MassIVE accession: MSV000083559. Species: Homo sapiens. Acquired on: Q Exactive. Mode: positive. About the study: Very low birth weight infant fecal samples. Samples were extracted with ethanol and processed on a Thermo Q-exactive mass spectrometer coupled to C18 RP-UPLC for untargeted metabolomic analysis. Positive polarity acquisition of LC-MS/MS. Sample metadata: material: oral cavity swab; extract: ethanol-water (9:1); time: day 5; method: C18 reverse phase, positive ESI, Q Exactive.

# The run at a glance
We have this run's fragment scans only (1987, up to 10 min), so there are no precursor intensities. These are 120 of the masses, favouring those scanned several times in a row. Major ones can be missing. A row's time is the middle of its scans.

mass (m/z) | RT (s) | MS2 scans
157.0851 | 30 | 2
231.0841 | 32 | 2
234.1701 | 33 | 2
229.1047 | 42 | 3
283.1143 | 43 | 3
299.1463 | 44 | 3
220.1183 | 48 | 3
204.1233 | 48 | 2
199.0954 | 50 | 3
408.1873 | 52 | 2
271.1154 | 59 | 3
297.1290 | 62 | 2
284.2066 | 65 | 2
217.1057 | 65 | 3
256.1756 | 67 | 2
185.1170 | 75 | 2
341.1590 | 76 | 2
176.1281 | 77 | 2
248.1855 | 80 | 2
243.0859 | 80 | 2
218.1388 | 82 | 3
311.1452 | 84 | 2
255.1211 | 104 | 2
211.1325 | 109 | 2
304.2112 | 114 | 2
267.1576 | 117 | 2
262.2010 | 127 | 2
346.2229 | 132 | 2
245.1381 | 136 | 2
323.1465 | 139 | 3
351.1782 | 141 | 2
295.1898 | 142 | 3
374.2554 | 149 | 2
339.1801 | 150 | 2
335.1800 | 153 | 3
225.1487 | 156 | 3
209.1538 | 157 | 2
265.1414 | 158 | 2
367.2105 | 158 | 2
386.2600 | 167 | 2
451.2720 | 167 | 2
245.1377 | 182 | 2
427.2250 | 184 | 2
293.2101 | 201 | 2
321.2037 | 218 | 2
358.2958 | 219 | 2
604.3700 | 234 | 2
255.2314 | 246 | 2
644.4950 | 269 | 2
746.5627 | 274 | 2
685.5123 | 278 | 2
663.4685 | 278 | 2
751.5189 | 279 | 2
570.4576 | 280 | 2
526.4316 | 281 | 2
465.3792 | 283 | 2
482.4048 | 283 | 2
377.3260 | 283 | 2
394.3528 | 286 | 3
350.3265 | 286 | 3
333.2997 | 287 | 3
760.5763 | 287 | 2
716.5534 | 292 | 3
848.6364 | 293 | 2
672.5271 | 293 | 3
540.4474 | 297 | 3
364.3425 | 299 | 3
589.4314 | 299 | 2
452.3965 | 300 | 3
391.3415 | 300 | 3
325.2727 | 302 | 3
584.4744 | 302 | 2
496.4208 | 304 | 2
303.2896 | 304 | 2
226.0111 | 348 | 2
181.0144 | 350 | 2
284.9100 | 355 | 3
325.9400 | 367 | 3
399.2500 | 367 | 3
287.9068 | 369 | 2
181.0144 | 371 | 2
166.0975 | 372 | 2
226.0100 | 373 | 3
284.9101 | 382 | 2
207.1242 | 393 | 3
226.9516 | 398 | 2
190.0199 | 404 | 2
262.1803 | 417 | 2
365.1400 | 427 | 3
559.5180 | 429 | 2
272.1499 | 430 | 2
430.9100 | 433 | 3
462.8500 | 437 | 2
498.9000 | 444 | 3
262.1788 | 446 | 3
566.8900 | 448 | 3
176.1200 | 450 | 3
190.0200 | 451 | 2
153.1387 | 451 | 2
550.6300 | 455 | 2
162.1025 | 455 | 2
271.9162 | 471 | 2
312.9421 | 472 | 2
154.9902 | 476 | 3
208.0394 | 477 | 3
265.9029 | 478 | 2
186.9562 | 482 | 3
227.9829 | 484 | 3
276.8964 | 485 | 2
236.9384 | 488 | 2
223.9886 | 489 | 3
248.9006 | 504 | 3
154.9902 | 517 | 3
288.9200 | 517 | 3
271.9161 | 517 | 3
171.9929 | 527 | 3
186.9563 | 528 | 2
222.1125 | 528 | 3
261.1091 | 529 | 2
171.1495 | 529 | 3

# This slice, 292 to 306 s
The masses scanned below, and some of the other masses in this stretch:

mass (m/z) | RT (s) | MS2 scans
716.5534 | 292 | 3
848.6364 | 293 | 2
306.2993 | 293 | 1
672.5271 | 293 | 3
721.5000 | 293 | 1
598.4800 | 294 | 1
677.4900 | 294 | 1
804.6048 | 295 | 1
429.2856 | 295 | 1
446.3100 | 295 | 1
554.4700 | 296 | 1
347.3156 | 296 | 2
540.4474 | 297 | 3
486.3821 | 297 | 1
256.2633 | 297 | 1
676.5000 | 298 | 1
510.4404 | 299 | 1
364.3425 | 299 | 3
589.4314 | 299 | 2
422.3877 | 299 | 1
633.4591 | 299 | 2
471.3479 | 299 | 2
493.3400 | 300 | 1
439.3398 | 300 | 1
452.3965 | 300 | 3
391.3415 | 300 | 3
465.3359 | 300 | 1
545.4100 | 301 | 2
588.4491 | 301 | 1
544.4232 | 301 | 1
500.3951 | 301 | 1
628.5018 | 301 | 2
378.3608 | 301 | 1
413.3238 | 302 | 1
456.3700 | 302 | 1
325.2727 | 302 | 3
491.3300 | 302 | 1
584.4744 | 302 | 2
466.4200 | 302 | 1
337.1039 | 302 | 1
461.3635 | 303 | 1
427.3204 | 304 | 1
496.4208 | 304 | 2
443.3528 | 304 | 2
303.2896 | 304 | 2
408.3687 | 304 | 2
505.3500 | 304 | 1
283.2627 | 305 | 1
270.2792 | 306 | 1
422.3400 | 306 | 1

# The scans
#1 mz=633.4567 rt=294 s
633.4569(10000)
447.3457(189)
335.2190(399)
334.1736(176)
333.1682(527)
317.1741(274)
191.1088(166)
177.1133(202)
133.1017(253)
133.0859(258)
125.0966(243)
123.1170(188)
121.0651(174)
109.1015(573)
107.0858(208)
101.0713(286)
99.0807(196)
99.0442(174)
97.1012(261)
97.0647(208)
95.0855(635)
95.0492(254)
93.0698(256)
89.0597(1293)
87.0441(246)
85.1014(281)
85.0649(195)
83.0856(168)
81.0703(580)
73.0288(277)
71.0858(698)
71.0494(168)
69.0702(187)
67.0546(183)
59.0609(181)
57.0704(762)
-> Likely formula C32H66O10 ([M+Na]+, ion C32H66NaO10+). Estimated probability 0.90. Likely class: Organooxygen compounds. This ion alone may not settle the call.
Peak assignments: 57.0704 C4H9+; 67.0546 C5H7+; 69.0702 C5H9+; 71.0494 C4H7O+; 71.0858 C5H11+; 73.0288 C3H5O2+; 81.0703 C6H9+; 83.0856 C6H11+; 85.0649 C5H9O+; 85.1014 C6H13+; 87.0441 C4H7O2+; 89.0597 C4H9O2+; 93.0698 C7H9+; 95.0492 C6H7O+; 95.0855 C7H11+; 97.0647 C6H9O+; 97.1012 C7H13+; 99.0442 C5H7O2+; 99.0807 C6H11O+; 107.0858 C8H11+; 109.1015 C8H13+; 121.0651 C8H9O+; 123.1170 C9H15+; 125.0966 C8H13O+; 133.0859 C6H13O3+; 133.1017 C10H13+; 177.1133 C8H17O4+; 633.4569 C32H66NaO10+ precursor

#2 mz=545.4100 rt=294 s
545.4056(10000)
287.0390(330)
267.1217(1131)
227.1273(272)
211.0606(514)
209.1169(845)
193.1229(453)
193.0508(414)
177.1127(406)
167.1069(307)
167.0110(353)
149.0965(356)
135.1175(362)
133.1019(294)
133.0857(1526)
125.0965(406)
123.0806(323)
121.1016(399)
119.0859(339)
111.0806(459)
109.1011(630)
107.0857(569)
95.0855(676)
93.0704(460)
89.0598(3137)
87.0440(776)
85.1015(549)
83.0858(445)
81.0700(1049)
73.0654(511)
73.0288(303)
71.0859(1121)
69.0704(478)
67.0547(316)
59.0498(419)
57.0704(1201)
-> Low-mass fragments fit 149.0965 C10H13O+, 135.1175 C10H15+, 133.1019 C10H13+, 125.0965 C8H13O+, 121.1016 C9H13+, 119.0859 C9H11+, 109.1011 C8H13+, 107.0857 C8H11+, 95.0855 C7H11+, 93.0704 C7H9+, 89.0598 C4H9O2+, 87.0440 C4H7O2+, 85.1015 C6H13+, 83.0858 C6H11+, 81.0700 C6H9+, 73.0654 C4H9O+, 73.0288 C3H5O2+, 71.0859 C5H11+, 69.0704 C5H9+, 67.0547 C5H7+, 59.0498 C3H7O+, 57.0704 C4H9+.

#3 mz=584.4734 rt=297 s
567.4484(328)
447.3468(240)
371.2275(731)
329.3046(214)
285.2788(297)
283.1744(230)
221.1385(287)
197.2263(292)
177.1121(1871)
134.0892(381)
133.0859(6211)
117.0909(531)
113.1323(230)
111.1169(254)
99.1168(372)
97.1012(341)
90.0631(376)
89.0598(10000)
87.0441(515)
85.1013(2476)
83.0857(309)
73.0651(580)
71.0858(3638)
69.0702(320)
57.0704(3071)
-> [M+NH4]+ of C30H62O9; a weak lead is CCCCCCCCCCCCCCOCCOCCOCCOCCOCCOCCOCCOCCO or something close to it. Estimated probability 0.51. Likely class: Organooxygen compounds.
Peak assignments: 57.0704 C4H9+; 71.0858 C5H11+; 73.0651 C4H9O+; 85.1013 C6H13+; 87.0441 C4H7O2+; 89.0598 C4H9O2+; 117.0909 C6H13O2+; 133.0859 C6H13O3+; 177.1121 C8H17O4+; 371.2275 C16H35O9+

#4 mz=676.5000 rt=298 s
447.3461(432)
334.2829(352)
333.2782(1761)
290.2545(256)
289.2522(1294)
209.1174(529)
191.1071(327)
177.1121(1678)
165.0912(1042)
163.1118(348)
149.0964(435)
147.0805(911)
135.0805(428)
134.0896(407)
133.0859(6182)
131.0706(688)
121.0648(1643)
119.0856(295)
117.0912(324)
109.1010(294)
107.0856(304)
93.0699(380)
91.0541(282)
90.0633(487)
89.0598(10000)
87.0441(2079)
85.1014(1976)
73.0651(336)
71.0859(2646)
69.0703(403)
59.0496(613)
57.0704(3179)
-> [M+NH4]+ of C36H66O10; a weak lead is CCCCCCCCCCCCc1ccc(OCCOCCOCCOCCOCCOCCOCCOCCOCCO)cc1 or something close to it. Estimated probability 0.53. Likely class: Phenol ethers.
Possible structures for C36H66O10 [M+NH4]+ (probability): 0.31 CCCCCCCCCCCCc1ccc(OCCOCCOCCOCCOCCOCCOCCOCCOCCO)cc1; 0.69 not listed
Peak assignments: 57.0704 C4H9+; 59.0496 C3H7O+; 69.0703 C5H9+; 71.0859 C5H11+; 85.1014 C6H13+; 87.0441 C4H7O2+; 121.0648 C8H9O+; 131.0706 C6H11O3+; 135.0805 C9H11O+; 147.0805 C10H11O+; 149.0964 C10H13O+; 165.0912 C10H13O2+; 209.1174 C12H17O3+; 289.2522 C20H33O+; 333.2782 C22H37O2+

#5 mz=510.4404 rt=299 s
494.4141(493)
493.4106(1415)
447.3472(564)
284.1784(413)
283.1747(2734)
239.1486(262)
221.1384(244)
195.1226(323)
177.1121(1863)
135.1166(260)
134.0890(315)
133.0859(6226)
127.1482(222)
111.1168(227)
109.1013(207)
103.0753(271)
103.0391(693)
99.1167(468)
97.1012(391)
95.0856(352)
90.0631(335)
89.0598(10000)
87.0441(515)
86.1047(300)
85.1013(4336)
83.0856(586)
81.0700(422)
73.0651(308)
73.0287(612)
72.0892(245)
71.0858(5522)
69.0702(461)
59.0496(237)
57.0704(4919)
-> Low-mass fragments fit 103.0391 C4H7O3+, 89.0598 C4H9O2+, 87.0441 C4H7O2+, 85.1013 C6H13+, 83.0856 C6H11+, 73.0287 C3H5O2+, 71.0858 C5H11+, 57.0704 C4H9+.

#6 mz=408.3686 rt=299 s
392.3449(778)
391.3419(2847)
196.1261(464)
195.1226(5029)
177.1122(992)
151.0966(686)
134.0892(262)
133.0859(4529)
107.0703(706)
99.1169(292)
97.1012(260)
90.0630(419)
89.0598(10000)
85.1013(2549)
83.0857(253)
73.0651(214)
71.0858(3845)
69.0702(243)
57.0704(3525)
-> [M+NH4]+ of C22H46O5; a weak lead is 2-[2-[2-(2-tetradecoxyethoxy)ethoxy]ethoxy]ethanol, CCCCCCCCCCCCCCOCCOCCOCCOCCO or something close to it. Estimated probability 0.69. Likely class: Organooxygen compounds.
Peak assignments: 57.0704 C4H9+; 71.0858 C5H11+; 85.1013 C6H13+; 107.0703 C4H11O3+; 151.0966 C6H15O4+; 195.1226 C8H19O5+; 391.3419 C22H47O5+ (NH3 lost)

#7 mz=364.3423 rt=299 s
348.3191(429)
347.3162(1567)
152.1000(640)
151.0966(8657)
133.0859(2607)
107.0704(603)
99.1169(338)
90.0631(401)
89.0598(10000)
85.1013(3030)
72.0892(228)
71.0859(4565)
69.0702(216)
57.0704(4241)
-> [M+NH4]+ of C20H42O4; a weak lead is 2-[2-(2-tetradecoxyethoxy)ethoxy]ethanol, CCCCCCCCCCCCCCOCCOCCOCCO or something close to it. Estimated probability 0.70. Likely class: Organooxygen compounds.
Peak assignments: 57.0704 C4H9+; 71.0859 C5H11+; 85.1013 C6H13+; 107.0704 C4H11O3+; 151.0966 C6H15O4+; 347.3162 C20H43O4+ (NH3 lost)

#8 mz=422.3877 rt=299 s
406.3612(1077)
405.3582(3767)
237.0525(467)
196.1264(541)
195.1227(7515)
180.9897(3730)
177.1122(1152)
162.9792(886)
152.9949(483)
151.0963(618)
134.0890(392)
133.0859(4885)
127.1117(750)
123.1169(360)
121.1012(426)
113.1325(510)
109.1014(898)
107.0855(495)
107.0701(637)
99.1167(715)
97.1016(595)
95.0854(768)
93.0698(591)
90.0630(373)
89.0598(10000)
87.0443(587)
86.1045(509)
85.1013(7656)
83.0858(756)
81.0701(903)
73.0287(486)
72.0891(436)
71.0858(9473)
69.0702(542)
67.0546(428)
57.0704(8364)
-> Low-mass fragments fit 113.1325 C8H17+, 109.1014 C8H13+, 107.0701 C4H11O3+, 99.1167 C7H15+, 97.1016 C7H13+, 95.0854 C7H11+, 93.0698 C7H9+, 89.0598 C4H9O2+, 87.0443 C4H7O2+, 85.1013 C6H13+, 83.0858 C6H11+, 81.0701 C6H9+, 71.0858 C5H11+, 69.0702 C5H9+, 57.0704 C4H9+.

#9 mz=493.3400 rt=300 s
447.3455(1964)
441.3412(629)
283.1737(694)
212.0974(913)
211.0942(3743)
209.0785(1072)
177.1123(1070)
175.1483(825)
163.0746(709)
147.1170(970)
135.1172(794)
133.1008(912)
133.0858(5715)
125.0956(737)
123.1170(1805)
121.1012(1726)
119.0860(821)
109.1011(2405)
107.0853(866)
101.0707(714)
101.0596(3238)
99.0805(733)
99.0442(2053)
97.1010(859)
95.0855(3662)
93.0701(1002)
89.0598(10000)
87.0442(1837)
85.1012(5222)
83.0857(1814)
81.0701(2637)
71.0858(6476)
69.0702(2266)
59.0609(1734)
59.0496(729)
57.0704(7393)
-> Low-mass fragments fit 147.1170 C11H15+, 135.1172 C10H15+, 133.1008 C10H13+, 123.1170 C9H15+, 121.1012 C9H13+, 119.0860 C9H11+, 109.1011 C8H13+, 107.0853 C8H11+, 101.0707 C4H9N2O+, 97.1010 C7H13+, 95.0855 C7H11+, 93.0701 C7H9+, 89.0598 C4H9O2+, 87.0442 C4H7O2+, 85.1012 C6H13+, 83.0857 C6H11+, 81.0701 C6H9+, 71.0858 C5H11+, 69.0702 C5H9+, 59.0609 C2H7N2+, 59.0496 C3H7O+, 57.0704 C4H9+.

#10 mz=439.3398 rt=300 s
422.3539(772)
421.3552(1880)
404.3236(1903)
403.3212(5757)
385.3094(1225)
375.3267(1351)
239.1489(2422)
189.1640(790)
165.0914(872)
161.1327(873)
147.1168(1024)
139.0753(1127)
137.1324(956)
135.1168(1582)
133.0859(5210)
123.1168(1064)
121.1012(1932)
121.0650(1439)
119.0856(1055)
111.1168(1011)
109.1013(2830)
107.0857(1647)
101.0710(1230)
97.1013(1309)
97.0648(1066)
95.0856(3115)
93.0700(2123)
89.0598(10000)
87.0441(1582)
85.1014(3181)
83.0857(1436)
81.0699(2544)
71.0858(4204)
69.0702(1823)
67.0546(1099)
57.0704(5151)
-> Precursor loses 3 H2O to 385.3094. Low-mass fragments fit 161.1327 C12H17+, 147.1168 C11H15+, 137.1324 C10H17+, 135.1168 C10H15+, 123.1168 C9H15+, 121.1012 C9H13+, 119.0856 C9H11+, 111.1168 C8H15+, 109.1013 C8H13+, 107.0857 C8H11+, 101.0710 C4H9N2O+, 97.1013 C7H13+, 95.0856 C7H11+, 93.0700 C7H9+, 89.0598 C4H9O2+, 87.0441 C4H7O2+, 85.1014 C6H13+, 83.0857 C6H11+, 81.0699 C6H9+, 71.0858 C5H11+, 69.0702 C5H9+, 67.0546 C5H7+, 57.0704 C4H9+.

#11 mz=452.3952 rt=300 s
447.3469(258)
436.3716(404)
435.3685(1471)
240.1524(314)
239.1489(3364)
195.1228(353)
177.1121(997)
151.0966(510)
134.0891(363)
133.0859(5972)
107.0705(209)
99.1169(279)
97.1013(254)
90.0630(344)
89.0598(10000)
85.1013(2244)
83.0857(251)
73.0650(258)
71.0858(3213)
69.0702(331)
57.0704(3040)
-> [M+NH4]+ of C24H50O6; a weak lead is CCCCCCCCCCCCCCOCCOCCOCCOCCOCCO or something close to it. Estimated probability 0.55. Likely class: Organooxygen compounds.
Peak assignments: 57.0704 C4H9+; 71.0858 C5H11+; 85.1013 C6H13+; 151.0966 C6H15O4+; 239.1489 C10H23O6+; 435.3685 C24H51O6+ (NH3 lost)

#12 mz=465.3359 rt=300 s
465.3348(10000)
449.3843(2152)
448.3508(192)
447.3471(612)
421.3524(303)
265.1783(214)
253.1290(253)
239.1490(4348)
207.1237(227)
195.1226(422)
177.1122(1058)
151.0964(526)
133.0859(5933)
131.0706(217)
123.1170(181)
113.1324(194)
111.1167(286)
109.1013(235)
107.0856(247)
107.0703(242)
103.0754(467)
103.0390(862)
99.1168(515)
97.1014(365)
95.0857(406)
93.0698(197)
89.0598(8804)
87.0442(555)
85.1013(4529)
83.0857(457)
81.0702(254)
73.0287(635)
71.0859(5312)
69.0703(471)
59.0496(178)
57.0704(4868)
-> Low-mass fragments fit 103.0390 C4H7O3+, 99.1168 C7H15+, 89.0598 C4H9O2+, 87.0442 C4H7O2+, 85.1013 C6H13+, 83.0857 C6H11+, 73.0287 C3H5O2+, 71.0859 C5H11+, 69.0703 C5H9+, 57.0704 C4H9+.

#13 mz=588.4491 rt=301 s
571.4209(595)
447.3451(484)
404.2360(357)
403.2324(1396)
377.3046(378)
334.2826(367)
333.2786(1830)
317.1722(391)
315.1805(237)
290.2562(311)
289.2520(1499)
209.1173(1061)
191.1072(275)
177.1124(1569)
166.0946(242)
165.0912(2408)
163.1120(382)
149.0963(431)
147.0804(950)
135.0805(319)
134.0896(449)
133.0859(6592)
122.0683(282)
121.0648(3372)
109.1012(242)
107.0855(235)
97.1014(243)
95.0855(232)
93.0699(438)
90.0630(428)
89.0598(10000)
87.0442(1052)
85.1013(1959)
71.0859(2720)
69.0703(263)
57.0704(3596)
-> [M+NH4]+ of C32H58O8; a weak lead is CCCCCCCCCCCCc1ccc(OCCOCCOCCOCCOCCOCCOCCO)cc1 or something close to it. Estimated probability 0.52.
Possible structures for C32H58O8 [M+NH4]+ (probability): 0.09 CCCCCCCCCCCCc1ccc(OCCOCCOCCOCCOCCOCCOCCO)cc1; 0.03 CCCCCCCCCCC(C)c1ccc(OCCOCCOCCOCCOCCOCCOCCO)cc1 (in silico); 0.88 not listed
Peak assignments: 57.0704 C4H9+; 71.0859 C5H11+; 85.1013 C6H13+; 87.0442 C4H7O2+; 93.0699 C7H9+; 121.0648 C8H9O+; 147.0804 C10H11O+; 149.0963 C10H13O+; 165.0912 C10H13O2+; 209.1173 C12H17O3+; 289.2520 C20H33O+; 403.2324 C20H35O8+ (C12H27N lost); 571.4209 C32H59O8+ (NH3 lost)

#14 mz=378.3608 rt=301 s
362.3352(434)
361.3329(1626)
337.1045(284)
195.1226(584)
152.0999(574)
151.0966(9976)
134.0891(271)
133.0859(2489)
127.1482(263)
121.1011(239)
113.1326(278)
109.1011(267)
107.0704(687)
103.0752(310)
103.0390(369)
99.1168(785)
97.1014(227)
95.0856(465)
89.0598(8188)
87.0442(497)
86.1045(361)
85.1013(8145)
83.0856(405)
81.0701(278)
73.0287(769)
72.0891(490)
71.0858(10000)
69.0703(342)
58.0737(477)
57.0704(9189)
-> Precursor loses NH3 to 361.3329. Low-mass fragments fit 107.0704 C4H11O3+, 99.1168 C7H15+, 89.0598 C4H9O2+, 85.1013 C6H13+, 73.0287 C3H5O2+, 71.0858 C5H11+, 57.0704 C4H9+.

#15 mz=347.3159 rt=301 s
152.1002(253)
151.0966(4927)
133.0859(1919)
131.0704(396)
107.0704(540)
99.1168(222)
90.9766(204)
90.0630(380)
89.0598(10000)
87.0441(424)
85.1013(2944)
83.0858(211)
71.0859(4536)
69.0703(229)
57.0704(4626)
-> Appears at about the same time as scan 7, and the two masses fit one molecule, C20H42O4, as [M+NH4]+ there and [M+H]+ here. [M+H]+ of C20H42O4; probably 2-[2-(2-tetradecoxyethoxy)ethoxy]ethanol, CCCCCCCCCCCCCCOCCOCCOCCO or a near isomer. Estimated probability 0.71. Likely class: Organooxygen compounds.
Peak assignments: 57.0704 C4H9+; 71.0859 C5H11+; 85.1013 C6H13+; 87.0441 C4H7O2+; 107.0704 C4H11O3+; 151.0966 C6H15O4+ (C14H28 lost)

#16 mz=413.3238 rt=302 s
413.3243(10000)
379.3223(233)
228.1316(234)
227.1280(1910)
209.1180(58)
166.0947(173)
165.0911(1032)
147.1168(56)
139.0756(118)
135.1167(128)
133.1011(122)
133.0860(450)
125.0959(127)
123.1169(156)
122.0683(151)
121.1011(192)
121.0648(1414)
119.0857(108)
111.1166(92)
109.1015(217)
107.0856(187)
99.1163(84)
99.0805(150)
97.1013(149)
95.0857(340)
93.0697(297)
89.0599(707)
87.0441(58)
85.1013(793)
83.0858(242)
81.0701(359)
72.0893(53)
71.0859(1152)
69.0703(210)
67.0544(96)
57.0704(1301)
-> Appears at about the same time as scan 6, and the two masses fit one molecule, C22H46O5, as [M+NH4]+ there and [M+Na]+ here. That would make the ion C22H46NaO5+.
Peak assignments: 57.0704 C4H9+; 67.0544 C5H7+; 69.0703 C5H9+; 71.0859 C5H11+; 81.0701 C6H9+; 83.0858 C6H11+; 85.1013 C6H13+; 93.0697 C7H9+; 95.0857 C7H11+; 97.1013 C7H13+; 99.0805 C6H11O+; 99.1163 C7H15+; 107.0856 C8H11+; 109.1015 C8H13+; 111.1166 C8H15+; 119.0857 C9H11+; 121.0648 C8H9O+; 121.1011 C9H13+; 123.1169 C9H15+; 125.0959 C8H13O+; 133.1011 C10H13+; 135.1167 C10H15+; 139.0756 C8H11O2+; 413.3243 C22H46NaO5+ precursor

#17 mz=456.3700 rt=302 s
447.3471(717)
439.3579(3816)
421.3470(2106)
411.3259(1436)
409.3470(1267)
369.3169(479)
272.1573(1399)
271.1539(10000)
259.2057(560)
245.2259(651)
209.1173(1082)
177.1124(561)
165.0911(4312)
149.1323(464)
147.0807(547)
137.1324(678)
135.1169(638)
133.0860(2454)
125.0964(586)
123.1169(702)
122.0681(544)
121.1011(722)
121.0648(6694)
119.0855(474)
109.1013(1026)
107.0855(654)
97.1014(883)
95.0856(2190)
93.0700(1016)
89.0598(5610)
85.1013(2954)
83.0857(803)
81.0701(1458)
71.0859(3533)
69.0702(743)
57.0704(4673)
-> Low-mass fragments fit 137.1324 C10H17+, 135.1169 C10H15+, 123.1169 C9H15+, 121.1011 C9H13+, 109.1013 C8H13+, 107.0855 C8H11+, 97.1014 C7H13+, 95.0856 C7H11+, 93.0700 C7H9+, 89.0598 C4H9O2+, 85.1013 C6H13+, 83.0857 C6H11+, 81.0701 C6H9+, 71.0859 C5H11+, 69.0702 C5H9+, 57.0704 C4H9+.

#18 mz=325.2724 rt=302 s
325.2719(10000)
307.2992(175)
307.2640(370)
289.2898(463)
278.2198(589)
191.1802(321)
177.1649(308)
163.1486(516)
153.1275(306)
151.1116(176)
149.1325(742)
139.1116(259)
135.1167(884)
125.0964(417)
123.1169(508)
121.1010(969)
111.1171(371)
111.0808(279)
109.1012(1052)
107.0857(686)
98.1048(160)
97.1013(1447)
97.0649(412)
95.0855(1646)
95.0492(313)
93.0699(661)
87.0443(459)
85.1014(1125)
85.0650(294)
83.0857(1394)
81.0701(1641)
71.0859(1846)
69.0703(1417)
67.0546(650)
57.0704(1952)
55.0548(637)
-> Ion formula probably C20H37O3+. This scan alone may not settle the call. Estimated probability 0.87.
Peak assignments: 55.0548 C4H7+; 57.0704 C4H9+; 67.0546 C5H7+; 69.0703 C5H9+; 71.0859 C5H11+; 81.0701 C6H9+; 83.0857 C6H11+; 85.0650 C5H9O+; 85.1014 C6H13+; 87.0443 C4H7O2+; 93.0699 C7H9+; 95.0492 C6H7O+; 95.0855 C7H11+; 97.0649 C6H9O+; 97.1013 C7H13+; 107.0857 C8H11+; 109.1012 C8H13+; 111.0808 C7H11O+; 111.1171 C8H15+; 121.1010 C9H13+; 123.1169 C9H15+; 125.0964 C8H13O+; 135.1167 C10H15+ (C10H22O3 lost); 139.1116 C9H15O+ (C11H22O2 lost); 149.1325 C11H17+ (C9H20O3 lost); 151.1116 C10H15O+ (C10H22O2 lost); 153.1275 C10H17O+ (C10H20O2 lost); 163.1486 C12H19+ (C8H18O3 lost); 177.1649 C13H21+ (C7H16O3 lost); 191.1802 C14H23+ (C6H14O3 lost); 307.2640 C20H35O2+ (H2O lost); 325.2719 C20H37O3+ precursor

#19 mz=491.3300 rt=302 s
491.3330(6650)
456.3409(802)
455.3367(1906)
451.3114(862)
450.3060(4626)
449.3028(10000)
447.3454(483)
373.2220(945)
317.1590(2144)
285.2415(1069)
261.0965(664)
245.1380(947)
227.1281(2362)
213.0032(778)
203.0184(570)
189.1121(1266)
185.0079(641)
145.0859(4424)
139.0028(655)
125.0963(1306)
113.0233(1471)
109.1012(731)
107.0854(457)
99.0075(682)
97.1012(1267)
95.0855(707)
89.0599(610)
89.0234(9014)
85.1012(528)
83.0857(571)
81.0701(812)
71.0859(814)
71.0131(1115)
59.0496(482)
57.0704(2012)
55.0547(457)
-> Low-mass fragments fit 113.0233 C5H5O3+, 109.1012 C8H13+, 99.0075 C4H3O3+, 97.1012 C7H13+, 95.0855 C7H11+, 89.0599 C4H9O2+, 89.0234 C3H5O3+, 85.1012 C6H13+, 83.0857 C6H11+, 81.0701 C6H9+, 71.0859 C5H11+, 71.0131 C3H3O2+, 57.0704 C4H9+.

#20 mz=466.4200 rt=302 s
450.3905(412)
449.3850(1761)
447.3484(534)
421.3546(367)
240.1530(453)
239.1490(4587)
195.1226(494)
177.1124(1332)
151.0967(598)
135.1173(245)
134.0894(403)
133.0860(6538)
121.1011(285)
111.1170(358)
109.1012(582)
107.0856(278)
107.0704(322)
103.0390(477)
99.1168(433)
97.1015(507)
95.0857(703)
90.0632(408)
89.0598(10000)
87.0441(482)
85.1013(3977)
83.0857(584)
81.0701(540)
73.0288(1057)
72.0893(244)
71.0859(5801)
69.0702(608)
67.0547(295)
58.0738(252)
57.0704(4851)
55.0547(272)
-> Low-mass fragments fit 109.1012 C8H13+, 97.1015 C7H13+, 95.0857 C7H11+, 89.0598 C4H9O2+, 85.1013 C6H13+, 83.0857 C6H11+, 81.0701 C6H9+, 73.0288 C3H5O2+, 71.0859 C5H11+, 69.0702 C5H9+, 57.0704 C4H9+.

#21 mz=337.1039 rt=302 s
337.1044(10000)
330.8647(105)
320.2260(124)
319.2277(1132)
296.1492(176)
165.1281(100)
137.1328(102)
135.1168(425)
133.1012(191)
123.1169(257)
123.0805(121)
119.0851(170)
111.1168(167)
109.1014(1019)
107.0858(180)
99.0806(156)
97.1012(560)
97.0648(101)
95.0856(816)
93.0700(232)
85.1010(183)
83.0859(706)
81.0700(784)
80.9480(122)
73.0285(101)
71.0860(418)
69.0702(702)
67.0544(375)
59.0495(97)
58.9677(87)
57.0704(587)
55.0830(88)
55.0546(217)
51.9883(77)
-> Likely formula C18H18O5 ([M+Na]+, ion C18H18NaO5+). Estimated probability 0.85.
Peak assignments: 55.0546 C4H7+; 57.0704 C4H9+; 59.0495 C3H7O+; 67.0544 C5H7+; 69.0702 C5H9+; 71.0860 C5H11+; 73.0285 C3H5O2+; 81.0700 C6H9+; 83.0859 C6H11+; 85.1010 C6H13+; 93.0700 C7H9+; 95.0856 C7H11+; 97.0648 C6H9O+; 97.1012 C7H13+; 99.0806 C6H11O+; 107.0858 C8H11+; 109.1014 C8H13+; 119.0851 C9H11+; 123.0805 C8H11O+; 133.1012 C10H13+; 135.1168 C10H15+; 337.1044 C18H18NaO5+ precursor

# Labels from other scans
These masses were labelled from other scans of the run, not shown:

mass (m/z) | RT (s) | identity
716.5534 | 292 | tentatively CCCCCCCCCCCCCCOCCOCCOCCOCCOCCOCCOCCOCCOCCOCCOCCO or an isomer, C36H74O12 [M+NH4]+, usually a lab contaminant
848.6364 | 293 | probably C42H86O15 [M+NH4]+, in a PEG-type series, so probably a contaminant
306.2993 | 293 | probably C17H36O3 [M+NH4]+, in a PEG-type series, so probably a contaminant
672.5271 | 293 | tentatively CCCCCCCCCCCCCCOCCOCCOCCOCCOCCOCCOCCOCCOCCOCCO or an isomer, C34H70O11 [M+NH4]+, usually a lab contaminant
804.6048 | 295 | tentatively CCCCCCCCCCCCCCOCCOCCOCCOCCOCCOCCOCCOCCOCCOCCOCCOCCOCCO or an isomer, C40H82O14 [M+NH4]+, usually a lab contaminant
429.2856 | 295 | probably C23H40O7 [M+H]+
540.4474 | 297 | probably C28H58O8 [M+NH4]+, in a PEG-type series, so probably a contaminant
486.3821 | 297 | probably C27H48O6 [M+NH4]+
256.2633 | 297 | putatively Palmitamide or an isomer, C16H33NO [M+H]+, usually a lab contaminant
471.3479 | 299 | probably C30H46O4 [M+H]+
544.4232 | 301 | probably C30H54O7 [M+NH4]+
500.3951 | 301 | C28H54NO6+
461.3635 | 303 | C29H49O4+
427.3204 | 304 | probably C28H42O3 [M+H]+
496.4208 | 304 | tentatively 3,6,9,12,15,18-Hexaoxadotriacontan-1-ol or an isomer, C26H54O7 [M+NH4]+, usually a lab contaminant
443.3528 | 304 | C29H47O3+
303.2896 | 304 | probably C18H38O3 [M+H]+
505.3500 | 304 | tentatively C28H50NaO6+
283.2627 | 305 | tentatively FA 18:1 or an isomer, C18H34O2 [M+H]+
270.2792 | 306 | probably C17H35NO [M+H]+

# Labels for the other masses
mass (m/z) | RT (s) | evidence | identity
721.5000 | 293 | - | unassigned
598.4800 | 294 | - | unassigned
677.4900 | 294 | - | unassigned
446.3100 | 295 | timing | probably [M+NH4]+ of the molecule that gives 429.2856 (C23H40O7)
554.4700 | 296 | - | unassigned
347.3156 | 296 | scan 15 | likely 2-[2-(2-tetradecoxyethoxy)ethoxy]ethanol or an isomer, C20H42O4 [M+H]+, usually a lab contaminant
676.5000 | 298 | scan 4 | tentatively CCCCCCCCCCCCc1ccc(OCCOCCOCCOCCOCCOCCOCCOCCOCCO)cc1 or an isomer, C36H66O10 [M+NH4]+, usually a lab contaminant
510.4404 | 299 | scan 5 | unassigned
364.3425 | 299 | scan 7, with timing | probably [M+NH4]+ of the molecule that gives 347.3156 (likely 2-[2-(2-tetradecoxyethoxy)ethoxy]ethanol or an isomer), usually a lab contaminant
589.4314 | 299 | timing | probably [M+Na]+ of the molecule that gives 584.4744 (tentatively CCCCCCCCCCCCCCOCCOCCOCCOCCOCCOCCOCCOCCO or an isomer), usually a lab contaminant
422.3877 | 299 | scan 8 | unassigned
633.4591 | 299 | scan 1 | probably C32H66O10 [M+Na]+
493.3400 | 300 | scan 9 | unassigned
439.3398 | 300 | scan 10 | unassigned
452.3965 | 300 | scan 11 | tentatively CCCCCCCCCCCCCCOCCOCCOCCOCCOCCO or an isomer, C24H50O6 [M+NH4]+, usually a lab contaminant
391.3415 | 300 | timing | probably [M+H]+ of the molecule that gives 408.3687 (C22H46O5), usually a lab contaminant
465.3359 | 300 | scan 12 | unassigned
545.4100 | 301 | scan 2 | unassigned
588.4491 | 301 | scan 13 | tentatively CCCCCCCCCCCCc1ccc(OCCOCCOCCOCCOCCOCCOCCO)cc1 or an isomer, C32H58O8 [M+NH4]+, usually a lab contaminant
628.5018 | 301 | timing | probably [M+NH4]+ of the molecule that gives 633.4591 (C32H66O10)
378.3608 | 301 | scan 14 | unassigned
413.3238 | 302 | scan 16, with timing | probably [M+Na]+ of the molecule that gives 408.3687 (C22H46O5), usually a lab contaminant
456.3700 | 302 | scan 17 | unassigned
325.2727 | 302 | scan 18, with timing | tentatively C20H37O3+, though it may just be [M+Na]+ of the molecule that gives 303.2896 (C18H38O3)
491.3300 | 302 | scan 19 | unassigned
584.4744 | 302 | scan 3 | tentatively CCCCCCCCCCCCCCOCCOCCOCCOCCOCCOCCOCCOCCO or an isomer, C30H62O9 [M+NH4]+, usually a lab contaminant
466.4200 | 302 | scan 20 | unassigned
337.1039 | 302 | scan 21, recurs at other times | probably C18H18O5 [M+Na]+ (perhaps background, or a peak's tail)
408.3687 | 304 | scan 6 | tentatively 2-[2-[2-(2-tetradecoxyethoxy)ethoxy]ethoxy]ethanol or an isomer, C22H46O5 [M+NH4]+, usually a lab contaminant
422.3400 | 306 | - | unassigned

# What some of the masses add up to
- At 295 s, 2 masses probably come from one molecule, C23H40O7: 429.2856 [M+H]+ and 446.3100 [M+NH4]+.
- At 296 s, 2 masses probably come from one molecule, likely 2-[2-(2-tetradecoxyethoxy)ethoxy]ethanol or an isomer (C20H42O4), usually a lab contaminant: 347.3156 [M+H]+ and 364.3425 [M+NH4]+.
- At 299 s, 2 masses probably come from one molecule, C32H66O10: 633.4591 [M+Na]+ and 628.5018 [M+NH4]+.
- At 302 s, 2 masses probably come from one molecule, tentatively CCCCCCCCCCCCCCOCCOCCOCCOCCOCCOCCOCCOCCO or an isomer (C30H62O9), usually a lab contaminant: 584.4744 [M+NH4]+ and 589.4314 [M+Na]+.
- At 304 s, 3 masses probably come from one molecule, tentatively 2-[2-[2-(2-tetradecoxyethoxy)ethoxy]ethoxy]ethanol or an isomer (C22H46O5), usually a lab contaminant: 408.3687 [M+NH4]+, 391.3415 [M+H]+ and 413.3238 [M+Na]+.